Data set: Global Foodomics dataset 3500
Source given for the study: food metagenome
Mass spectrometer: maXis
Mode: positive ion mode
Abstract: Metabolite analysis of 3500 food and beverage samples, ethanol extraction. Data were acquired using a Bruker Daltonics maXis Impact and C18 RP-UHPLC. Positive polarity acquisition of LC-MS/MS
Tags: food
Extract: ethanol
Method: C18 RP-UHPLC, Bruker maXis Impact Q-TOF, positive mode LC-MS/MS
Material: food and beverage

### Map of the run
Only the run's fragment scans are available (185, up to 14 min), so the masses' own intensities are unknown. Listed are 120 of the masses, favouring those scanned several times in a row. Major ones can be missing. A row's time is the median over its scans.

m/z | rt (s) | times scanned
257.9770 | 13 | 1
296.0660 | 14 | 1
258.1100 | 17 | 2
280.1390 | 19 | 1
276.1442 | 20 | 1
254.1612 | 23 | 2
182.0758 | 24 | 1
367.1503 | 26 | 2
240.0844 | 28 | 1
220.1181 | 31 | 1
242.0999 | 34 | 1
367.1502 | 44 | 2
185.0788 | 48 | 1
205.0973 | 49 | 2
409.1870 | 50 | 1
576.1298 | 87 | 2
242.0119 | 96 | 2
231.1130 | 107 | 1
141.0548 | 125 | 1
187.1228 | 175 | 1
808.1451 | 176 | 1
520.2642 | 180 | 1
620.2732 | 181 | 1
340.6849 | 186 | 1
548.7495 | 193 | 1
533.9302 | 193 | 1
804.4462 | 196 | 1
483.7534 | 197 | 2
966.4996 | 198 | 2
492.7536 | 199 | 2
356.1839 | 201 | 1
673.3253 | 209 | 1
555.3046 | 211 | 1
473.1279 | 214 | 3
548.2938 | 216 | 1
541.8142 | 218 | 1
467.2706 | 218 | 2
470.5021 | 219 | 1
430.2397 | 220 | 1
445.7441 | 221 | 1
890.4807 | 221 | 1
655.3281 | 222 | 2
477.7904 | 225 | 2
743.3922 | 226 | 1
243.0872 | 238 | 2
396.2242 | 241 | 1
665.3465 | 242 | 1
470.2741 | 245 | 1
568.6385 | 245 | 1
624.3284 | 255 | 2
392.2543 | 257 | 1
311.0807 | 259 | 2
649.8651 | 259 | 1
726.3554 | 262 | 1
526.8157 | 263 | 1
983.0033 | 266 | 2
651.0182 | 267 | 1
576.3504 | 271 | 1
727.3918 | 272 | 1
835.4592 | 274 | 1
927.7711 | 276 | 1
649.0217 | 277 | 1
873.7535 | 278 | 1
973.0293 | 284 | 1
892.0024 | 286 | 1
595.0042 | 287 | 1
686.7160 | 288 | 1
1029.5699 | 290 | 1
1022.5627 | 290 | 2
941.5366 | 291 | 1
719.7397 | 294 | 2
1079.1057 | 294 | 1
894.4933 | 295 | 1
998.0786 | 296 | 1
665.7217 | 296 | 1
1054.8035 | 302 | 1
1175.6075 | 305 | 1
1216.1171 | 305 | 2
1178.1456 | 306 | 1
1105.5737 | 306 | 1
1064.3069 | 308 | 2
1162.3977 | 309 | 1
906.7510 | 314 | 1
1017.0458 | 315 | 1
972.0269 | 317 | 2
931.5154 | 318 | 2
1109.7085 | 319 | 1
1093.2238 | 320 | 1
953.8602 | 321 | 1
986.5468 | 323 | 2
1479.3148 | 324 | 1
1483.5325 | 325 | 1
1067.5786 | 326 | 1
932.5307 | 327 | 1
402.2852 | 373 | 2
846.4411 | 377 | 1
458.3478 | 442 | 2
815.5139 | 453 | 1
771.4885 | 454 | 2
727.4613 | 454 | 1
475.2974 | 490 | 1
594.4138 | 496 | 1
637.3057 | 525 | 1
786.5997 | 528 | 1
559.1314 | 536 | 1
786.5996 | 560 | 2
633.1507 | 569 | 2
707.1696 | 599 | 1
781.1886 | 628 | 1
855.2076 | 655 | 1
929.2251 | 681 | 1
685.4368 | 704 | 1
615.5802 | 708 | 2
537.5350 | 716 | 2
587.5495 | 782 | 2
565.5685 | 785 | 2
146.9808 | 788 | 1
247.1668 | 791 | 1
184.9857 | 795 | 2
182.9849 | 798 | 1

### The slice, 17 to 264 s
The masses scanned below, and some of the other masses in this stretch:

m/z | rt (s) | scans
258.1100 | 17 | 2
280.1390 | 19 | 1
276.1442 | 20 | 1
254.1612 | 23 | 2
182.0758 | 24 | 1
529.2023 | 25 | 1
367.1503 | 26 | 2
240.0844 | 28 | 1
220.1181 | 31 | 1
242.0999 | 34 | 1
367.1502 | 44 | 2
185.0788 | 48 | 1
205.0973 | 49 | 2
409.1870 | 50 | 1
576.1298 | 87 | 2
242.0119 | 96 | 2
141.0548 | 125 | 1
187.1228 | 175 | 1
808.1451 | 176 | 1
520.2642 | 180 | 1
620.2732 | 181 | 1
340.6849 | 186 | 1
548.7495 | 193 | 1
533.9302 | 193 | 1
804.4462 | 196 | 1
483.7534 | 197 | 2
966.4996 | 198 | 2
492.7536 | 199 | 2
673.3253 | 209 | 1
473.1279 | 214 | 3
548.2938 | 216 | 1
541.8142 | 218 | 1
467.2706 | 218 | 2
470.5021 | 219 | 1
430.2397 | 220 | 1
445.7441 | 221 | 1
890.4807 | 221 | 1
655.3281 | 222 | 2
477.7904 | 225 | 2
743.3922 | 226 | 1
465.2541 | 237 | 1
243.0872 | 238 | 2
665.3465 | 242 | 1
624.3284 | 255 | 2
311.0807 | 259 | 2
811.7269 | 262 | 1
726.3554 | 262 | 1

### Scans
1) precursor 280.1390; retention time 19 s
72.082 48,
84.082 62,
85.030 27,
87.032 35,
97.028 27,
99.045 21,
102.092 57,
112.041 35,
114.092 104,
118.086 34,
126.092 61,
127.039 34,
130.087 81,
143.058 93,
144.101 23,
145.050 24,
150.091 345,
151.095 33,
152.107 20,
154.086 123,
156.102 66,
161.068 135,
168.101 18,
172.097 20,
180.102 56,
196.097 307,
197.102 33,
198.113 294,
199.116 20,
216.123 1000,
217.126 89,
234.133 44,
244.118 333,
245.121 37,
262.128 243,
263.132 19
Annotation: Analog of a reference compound (CC(C)(C)C(N)C(=O)OCC(=O)C(O)C(O)C(O)CO); mass difference -14.0157, -CH2. (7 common, 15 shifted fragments) So [M+H]+ of C11H21NO7. The link is tentative.
Peaks:
- 97.028 C5H5O2+
- 102.092 C5H12NO+
- 114.092 C6H12NO+
- 118.086 C5H12NO2+
- 130.087 C6H12NO2+
- 150.091 C9H12NO+
- 152.107 C9H14NO+
- 154.086 C8H12NO2+
- 156.102 C8H14NO2+
- 196.097 C10H14NO3+
- 198.113 C10H16NO3+
- 216.123 C10H18NO4+ (CH2O2 + H2O lost)
- 234.133 C10H20NO5+ (CH2O2 lost)
- 244.118 C11H18NO5+ (2 H2O lost)
- 262.128 C11H20NO6+ (H2O lost)

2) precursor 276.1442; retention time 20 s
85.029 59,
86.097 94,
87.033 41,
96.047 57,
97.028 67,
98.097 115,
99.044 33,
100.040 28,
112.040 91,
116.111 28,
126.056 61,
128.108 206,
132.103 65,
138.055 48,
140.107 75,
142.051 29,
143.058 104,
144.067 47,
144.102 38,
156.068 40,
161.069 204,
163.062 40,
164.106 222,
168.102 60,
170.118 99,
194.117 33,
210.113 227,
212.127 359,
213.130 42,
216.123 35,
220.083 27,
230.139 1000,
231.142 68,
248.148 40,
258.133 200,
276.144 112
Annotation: Ion formula C12H22NO6+; adduct and structure open. Confidence 1.00.
Peaks:
- 85.029 C4H5O2+
- 86.097 C5H12N+
- 97.028 C5H5O2+
- 98.097 C6H12N+
- 112.040 C5H6NO2+
- 126.056 C6H8NO2+
- 128.108 C7H14NO+
- 138.055 C7H8NO2+
- 140.107 C8H14NO+
- 164.106 C10H14NO+
- 168.102 C9H14NO2+
- 170.118 C9H16NO2+
- 210.113 C11H16NO3+
- 230.139 C11H20NO4+ (CH2O2 lost)
- 258.133 C12H20NO5+ (H2O lost)
- 276.144 C12H22NO6+ (precursor)
Possible structures for C12H23NO7 [M+H-H2O]+ (probability):
- 0.18 CC(C)CC(NCC(=O)C(O)C(O)C(O)CO)C(=O)O
- 0.16 CC(C)CC(NC(C=O)C(O)C(O)C(O)CO)C(=O)O
- 0.66 none of these

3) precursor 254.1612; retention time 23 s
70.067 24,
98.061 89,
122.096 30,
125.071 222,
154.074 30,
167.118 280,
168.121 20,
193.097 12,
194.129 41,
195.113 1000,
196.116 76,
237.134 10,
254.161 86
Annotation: Tentatively Verpacamide A, NC(N)=NCCCC1NC(=O)C2CCCN2C1=O or a related isomer (C11H19N5O2, [M+H]+). Confidence 0.68.
Peaks:
- 98.061 C5H8NO+
- 125.071 C6H9N2O+
- 167.118 C9H15N2O+ (C2H5N3O lost)
- 194.129 C10H16N3O+ (CH4N2O lost)
- 195.113 C10H15N2O2+ (CH5N3 lost)
- 254.161 C11H20N5O2+ (precursor)

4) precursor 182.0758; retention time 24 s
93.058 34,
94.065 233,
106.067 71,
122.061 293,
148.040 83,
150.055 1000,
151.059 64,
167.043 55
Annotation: Low-mass fragments fit 94.065 C6H8N+. Formula: undetermined. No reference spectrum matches.

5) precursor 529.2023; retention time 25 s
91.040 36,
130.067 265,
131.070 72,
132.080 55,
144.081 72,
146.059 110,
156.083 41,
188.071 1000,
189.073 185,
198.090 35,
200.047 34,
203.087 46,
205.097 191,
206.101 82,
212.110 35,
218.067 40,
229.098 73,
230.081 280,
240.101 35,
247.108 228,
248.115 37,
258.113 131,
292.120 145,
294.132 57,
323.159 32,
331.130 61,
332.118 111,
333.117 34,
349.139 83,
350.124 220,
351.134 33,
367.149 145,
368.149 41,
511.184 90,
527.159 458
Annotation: C23H33N2O12+; most likely C23H32N2O12 as [M+H]+. No structure assigned. Confidence 0.98.
Peaks:
- 132.080 C9H10N+
- 144.081 C10H10N+
- 188.071 C11H10NO2+
- 205.097 C11H13N2O2+
- 229.098 C13H13N2O2+
- 230.081 C13H12NO3+
- 247.108 C13H15N2O3+
- 258.113 C15H16NO3+
- 294.132 C15H20NO5+
- 331.130 C17H19N2O5+
- 332.118 C10H22NO11+
- 349.139 C17H21N2O6+
- 350.124 C17H20NO7+
- 367.149 C17H23N2O7+
- 368.149 C21H22NO5+

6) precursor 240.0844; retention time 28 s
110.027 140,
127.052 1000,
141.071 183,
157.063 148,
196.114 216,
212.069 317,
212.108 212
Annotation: Ion formula probably C9H15NNaO5+. Another ion of the same compound would help confirm this.

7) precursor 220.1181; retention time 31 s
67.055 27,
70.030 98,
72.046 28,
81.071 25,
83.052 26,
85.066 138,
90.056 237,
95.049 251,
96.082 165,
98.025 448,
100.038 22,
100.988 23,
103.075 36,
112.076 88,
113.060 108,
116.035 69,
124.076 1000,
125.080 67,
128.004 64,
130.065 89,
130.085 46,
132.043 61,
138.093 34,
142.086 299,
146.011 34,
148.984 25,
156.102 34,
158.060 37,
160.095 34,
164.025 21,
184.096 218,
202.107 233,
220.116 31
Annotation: C9H17NO5, seen as [M+H]+; assigned to pantothenic acid, CC(C)(CO)C(O)C(=O)NCCC(=O)O. Confidence 0.94. Class: Organooxygen compounds.
Peaks:
- 95.049 C6H7O+
- 112.076 C6H10NO+
- 113.060 C6H9O2+
- 116.035 C4H6NO3+
- 124.076 C7H10NO+
- 130.065 C9H8N+
- 142.086 C7H12NO2+ (C2H6O3 lost)
- 184.096 C9H14NO3+ (2 H2O lost)
- 202.107 C9H16NO4+ (H2O lost)
- 220.116 C9H18NO5+ (precursor)
Possible structures for C9H17NO5 [M+H]+ (probability):
- 0.94 pantothenic acid, CC(C)(CO)C(O)C(=O)NCCC(=O)O
- 0.06 none of these

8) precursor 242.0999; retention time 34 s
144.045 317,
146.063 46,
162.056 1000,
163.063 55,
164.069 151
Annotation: Comes out with scan 7, and together they fit one molecule, C9H17NO5, as [M+H]+ there and [M+Na]+ here. So this ion is probably C9H17NNaO5+.

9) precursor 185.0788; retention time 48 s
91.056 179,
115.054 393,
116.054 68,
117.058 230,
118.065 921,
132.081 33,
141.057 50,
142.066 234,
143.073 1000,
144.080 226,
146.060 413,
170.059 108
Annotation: Low-mass fragments fit 118.065 C8H8N+. Formula: undetermined. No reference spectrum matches.

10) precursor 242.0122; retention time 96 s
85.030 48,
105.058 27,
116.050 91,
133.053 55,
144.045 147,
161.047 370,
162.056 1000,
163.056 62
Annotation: C9H8NO5S+; most likely C9H7NO5S as [M+H]+. No structure assigned. Confidence 0.98.
Peaks:
- 116.050 C8H6N+
- 144.045 C9H6NO+ (H2O4S lost)
- 161.047 C9H7NO2+•
- 162.056 C9H8NO2+ (SO3 lost)
Possible structures for C9H7NO5S [M+H]+ (probability):
- 0.24 (2-oxo-1H-quinolin-8-yl) hydrogen sulfate, O=c1ccc2cccc(OS(=O)(=O)O)c2[nH]1
- 0.10 (8-hydroxyquinolin-5-yl) hydrogen sulfate, O=S(=O)(O)Oc1ccc(O)c2ncccc12
- 0.03 2,8-Quinolinediol 2-sulfate, O=S(=O)(O)Oc1ccc2cccc(O)c2n1
- 0.63 none of these

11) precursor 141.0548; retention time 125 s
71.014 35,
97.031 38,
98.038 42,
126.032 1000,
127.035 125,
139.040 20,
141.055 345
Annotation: C7H9O3+; most likely C7H8O3 as [M+H]+. No structure assigned. Confidence 0.99.
Peaks:
- 126.032 C6H6O3+•
- 141.055 C7H9O3+ (precursor)
Possible structures for C7H8O3 [M+H]+ (probability):
- 0.38 Ethyl maltol, CCc1occc(=O)c1O
- 0.14 3-Methoxy-2-methyl-4H-pyran-4-one, COc1c(C)occc1=O
- 0.10 3-ethyl-5-hydroxypyran-4-one, CCc1cocc(O)c1=O
- 0.38 none of these

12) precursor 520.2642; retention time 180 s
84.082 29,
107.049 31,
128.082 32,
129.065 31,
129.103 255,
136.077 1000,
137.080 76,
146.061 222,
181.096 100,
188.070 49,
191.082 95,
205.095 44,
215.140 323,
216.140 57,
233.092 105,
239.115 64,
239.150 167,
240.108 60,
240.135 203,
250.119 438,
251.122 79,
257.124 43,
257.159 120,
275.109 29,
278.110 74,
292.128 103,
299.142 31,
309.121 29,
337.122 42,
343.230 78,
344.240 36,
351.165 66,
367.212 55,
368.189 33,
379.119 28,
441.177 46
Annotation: Low-mass fragments fit 136.077 C8H10NO+, 129.103 C6H13N2O+. Often a marker: 136.077 (tyrosine immonium); isomers are possible. Formula: undetermined. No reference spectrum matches.

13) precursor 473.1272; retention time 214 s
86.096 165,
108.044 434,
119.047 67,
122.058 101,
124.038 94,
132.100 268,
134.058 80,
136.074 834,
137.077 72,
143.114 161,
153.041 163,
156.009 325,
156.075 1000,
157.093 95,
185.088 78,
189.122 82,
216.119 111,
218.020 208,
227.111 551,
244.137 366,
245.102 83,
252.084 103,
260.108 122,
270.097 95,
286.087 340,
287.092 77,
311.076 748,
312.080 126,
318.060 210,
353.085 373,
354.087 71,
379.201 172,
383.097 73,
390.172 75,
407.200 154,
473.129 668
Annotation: Losses from the precursor: C6H10O5 to 311.076. Low-mass fragments fit 86.096 C5H12N+. Often a marker: 86.096 (leucine or isoleucine immonium); isomers are possible. Formula: undetermined. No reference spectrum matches.

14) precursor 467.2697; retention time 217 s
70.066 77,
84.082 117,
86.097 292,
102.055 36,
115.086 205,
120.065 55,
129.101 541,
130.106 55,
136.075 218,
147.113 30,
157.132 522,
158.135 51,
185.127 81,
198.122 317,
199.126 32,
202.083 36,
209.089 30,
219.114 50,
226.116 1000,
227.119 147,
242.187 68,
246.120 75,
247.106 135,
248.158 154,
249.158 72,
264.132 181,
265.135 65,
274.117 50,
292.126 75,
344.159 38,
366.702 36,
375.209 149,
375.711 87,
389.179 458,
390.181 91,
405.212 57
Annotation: Low-mass fragments fit 120.065 C4H10NO3+, 86.097 C5H12N+, 84.082 C5H10N+, 70.066 C4H8N+. Often a marker: 86.097 (leucine or isoleucine immonium); isomers are possible. Formula: undetermined. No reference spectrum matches.

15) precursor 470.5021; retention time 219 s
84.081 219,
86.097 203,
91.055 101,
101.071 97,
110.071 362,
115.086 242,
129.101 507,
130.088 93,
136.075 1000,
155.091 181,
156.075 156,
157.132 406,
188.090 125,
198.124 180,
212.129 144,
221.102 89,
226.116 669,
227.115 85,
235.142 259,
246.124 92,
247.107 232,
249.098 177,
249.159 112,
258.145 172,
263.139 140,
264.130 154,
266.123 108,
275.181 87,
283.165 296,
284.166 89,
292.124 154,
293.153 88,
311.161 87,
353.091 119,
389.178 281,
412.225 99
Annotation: Low-mass fragments fit 115.086 C5H11N2O+, 110.071 C5H8N3+, 101.071 C4H9N2O+, 91.055 C7H7+, 86.097 C5H12N+, 84.081 C5H10N+. Often a marker: 110.071 (histidine immonium), 86.097 (leucine or isoleucine immonium), 84.081 (lysine or pipecolate immonium); isomers are possible. Formula: undetermined. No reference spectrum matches.

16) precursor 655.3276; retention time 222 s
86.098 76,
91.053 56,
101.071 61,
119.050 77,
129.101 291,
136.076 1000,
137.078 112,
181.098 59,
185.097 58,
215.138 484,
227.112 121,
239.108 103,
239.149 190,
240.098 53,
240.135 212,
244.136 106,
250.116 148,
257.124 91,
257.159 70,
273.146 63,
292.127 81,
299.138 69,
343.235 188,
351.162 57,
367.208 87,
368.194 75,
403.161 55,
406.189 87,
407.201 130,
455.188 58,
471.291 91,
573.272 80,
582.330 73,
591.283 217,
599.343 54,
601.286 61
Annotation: Formula C34H39FN10O3 ([M+H]+), rings plus double bonds: 20. No structure assigned.
Peaks:
- 91.053 C7H7+
- 101.071 C4H9N2O+
- 136.076 C8H10NO+
- 239.108 C13H16FO3+
- 240.135 C11H18N3O3+
- 244.136 C12H19FNO3+
- 582.330 C32H40N9O2+ (C2FNO lost)
- 591.283 C33H35N8O3+ (CH5FN2 lost)

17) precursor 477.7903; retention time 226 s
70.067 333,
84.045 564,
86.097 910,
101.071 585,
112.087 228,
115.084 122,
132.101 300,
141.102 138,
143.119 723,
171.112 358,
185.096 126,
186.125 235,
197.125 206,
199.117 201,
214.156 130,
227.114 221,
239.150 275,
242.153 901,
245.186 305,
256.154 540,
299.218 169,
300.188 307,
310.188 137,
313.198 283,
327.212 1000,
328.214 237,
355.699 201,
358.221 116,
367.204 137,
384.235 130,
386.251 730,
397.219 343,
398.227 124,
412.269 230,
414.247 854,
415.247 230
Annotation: Low-mass fragments fit 143.119 C7H15N2O+, 101.071 C4H9N2O+, 86.097 C5H12N+, 84.045 C4H6NO+. Often a marker: 86.097 (leucine or isoleucine immonium), 84.045 (glutamate or glutamine fragment); isomers are possible. Formula: undetermined. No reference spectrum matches.

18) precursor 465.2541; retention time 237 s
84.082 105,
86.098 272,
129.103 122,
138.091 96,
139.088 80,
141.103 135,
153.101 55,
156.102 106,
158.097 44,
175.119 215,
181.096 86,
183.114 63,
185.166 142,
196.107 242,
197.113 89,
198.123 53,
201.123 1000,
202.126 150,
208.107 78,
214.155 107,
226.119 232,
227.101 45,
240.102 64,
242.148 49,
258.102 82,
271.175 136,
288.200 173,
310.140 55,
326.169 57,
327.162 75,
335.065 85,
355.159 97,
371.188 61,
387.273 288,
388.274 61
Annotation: Low-mass fragments fit 156.102 C8H14NO2+, 129.103 C6H13N2O+. Formula: undetermined. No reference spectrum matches.

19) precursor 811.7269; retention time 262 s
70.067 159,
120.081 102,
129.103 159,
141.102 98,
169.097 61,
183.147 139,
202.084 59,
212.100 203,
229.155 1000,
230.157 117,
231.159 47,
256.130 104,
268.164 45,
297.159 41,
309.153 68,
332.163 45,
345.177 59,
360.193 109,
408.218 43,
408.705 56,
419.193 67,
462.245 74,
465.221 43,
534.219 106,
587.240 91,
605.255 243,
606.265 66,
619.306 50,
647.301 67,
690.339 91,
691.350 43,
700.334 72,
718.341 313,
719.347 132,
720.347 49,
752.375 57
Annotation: Low-mass fragments fit 129.103 C6H13N2O+, 120.081 C8H10N+. Formula: undetermined. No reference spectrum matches.

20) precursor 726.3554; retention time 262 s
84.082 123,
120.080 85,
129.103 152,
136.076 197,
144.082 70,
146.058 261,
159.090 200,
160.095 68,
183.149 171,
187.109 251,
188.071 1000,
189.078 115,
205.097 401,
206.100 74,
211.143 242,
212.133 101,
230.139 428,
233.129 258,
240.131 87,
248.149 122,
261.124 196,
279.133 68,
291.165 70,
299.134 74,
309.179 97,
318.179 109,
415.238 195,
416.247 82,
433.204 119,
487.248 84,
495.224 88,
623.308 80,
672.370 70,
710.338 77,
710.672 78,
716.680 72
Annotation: Low-mass fragments fit 144.082 C10H10N+, 136.076 C8H10NO+, 129.103 C6H13N2O+, 120.080 C8H10N+. Often a marker: 136.076 (tyrosine immonium); isomers are possible. Formula: undetermined. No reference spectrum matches.

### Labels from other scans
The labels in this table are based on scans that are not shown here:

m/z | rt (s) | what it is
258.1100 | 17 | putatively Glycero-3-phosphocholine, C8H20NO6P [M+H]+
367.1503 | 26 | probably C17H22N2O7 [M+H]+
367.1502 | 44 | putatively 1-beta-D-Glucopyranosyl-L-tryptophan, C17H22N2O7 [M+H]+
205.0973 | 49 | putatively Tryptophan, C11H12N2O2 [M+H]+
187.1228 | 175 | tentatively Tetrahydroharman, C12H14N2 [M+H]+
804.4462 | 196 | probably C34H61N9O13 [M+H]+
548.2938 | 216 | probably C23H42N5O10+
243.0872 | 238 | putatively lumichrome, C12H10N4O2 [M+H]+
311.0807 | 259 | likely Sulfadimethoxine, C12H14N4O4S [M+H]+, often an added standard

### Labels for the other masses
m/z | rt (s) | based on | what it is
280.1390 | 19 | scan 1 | probably C11H21NO7 [M+H]+
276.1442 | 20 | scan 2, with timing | C12H22NO6+, though it may just be [M+Na]+ of the molecule that gives 254.1612 (tentatively Verpacamide A or an isomer)
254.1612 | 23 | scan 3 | tentatively Verpacamide A or an isomer, C11H19N5O2 [M+H]+
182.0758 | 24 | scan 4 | unknown
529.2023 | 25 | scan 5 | probably C23H32N2O12 [M+H]+
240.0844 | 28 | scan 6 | tentatively C9H15NNaO5+
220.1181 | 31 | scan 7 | pantothenic acid, C9H17NO5 [M+H]+
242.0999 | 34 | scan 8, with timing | probably [M+Na]+ of the molecule that gives 220.1181 (pantothenic acid)
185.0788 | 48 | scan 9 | unknown
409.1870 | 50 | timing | probably [2M+H]+ of the molecule that gives 205.0973 (putatively Tryptophan)
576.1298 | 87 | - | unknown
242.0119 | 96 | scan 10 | probably C9H7NO5S [M+H]+
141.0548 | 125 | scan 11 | probably C7H8O3 [M+H]+
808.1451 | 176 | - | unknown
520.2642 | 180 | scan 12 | unknown
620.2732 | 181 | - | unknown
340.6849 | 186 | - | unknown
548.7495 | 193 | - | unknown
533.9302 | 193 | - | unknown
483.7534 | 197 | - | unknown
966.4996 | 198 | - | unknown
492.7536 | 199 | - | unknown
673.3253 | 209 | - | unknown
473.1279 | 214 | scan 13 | unknown
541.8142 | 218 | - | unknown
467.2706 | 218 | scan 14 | unknown
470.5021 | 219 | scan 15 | unknown
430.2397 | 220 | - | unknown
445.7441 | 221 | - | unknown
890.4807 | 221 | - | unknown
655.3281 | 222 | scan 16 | probably C34H39FN10O3 [M+H]+
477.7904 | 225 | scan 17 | unknown
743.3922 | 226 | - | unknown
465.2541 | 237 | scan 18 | unknown
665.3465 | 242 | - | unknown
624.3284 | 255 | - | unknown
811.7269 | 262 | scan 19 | unknown
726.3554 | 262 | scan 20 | unknown

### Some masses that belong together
- At 31 s, 2 masses probably come from one molecule, pantothenic acid (C9H17NO5): 220.1181 [M+H]+ and 242.0999 [M+Na]+.
- At 49 s, 2 masses probably come from one molecule, putatively Tryptophan (C11H12N2O2): 205.0973 [M+H]+ and 409.1870 [2M+H]+.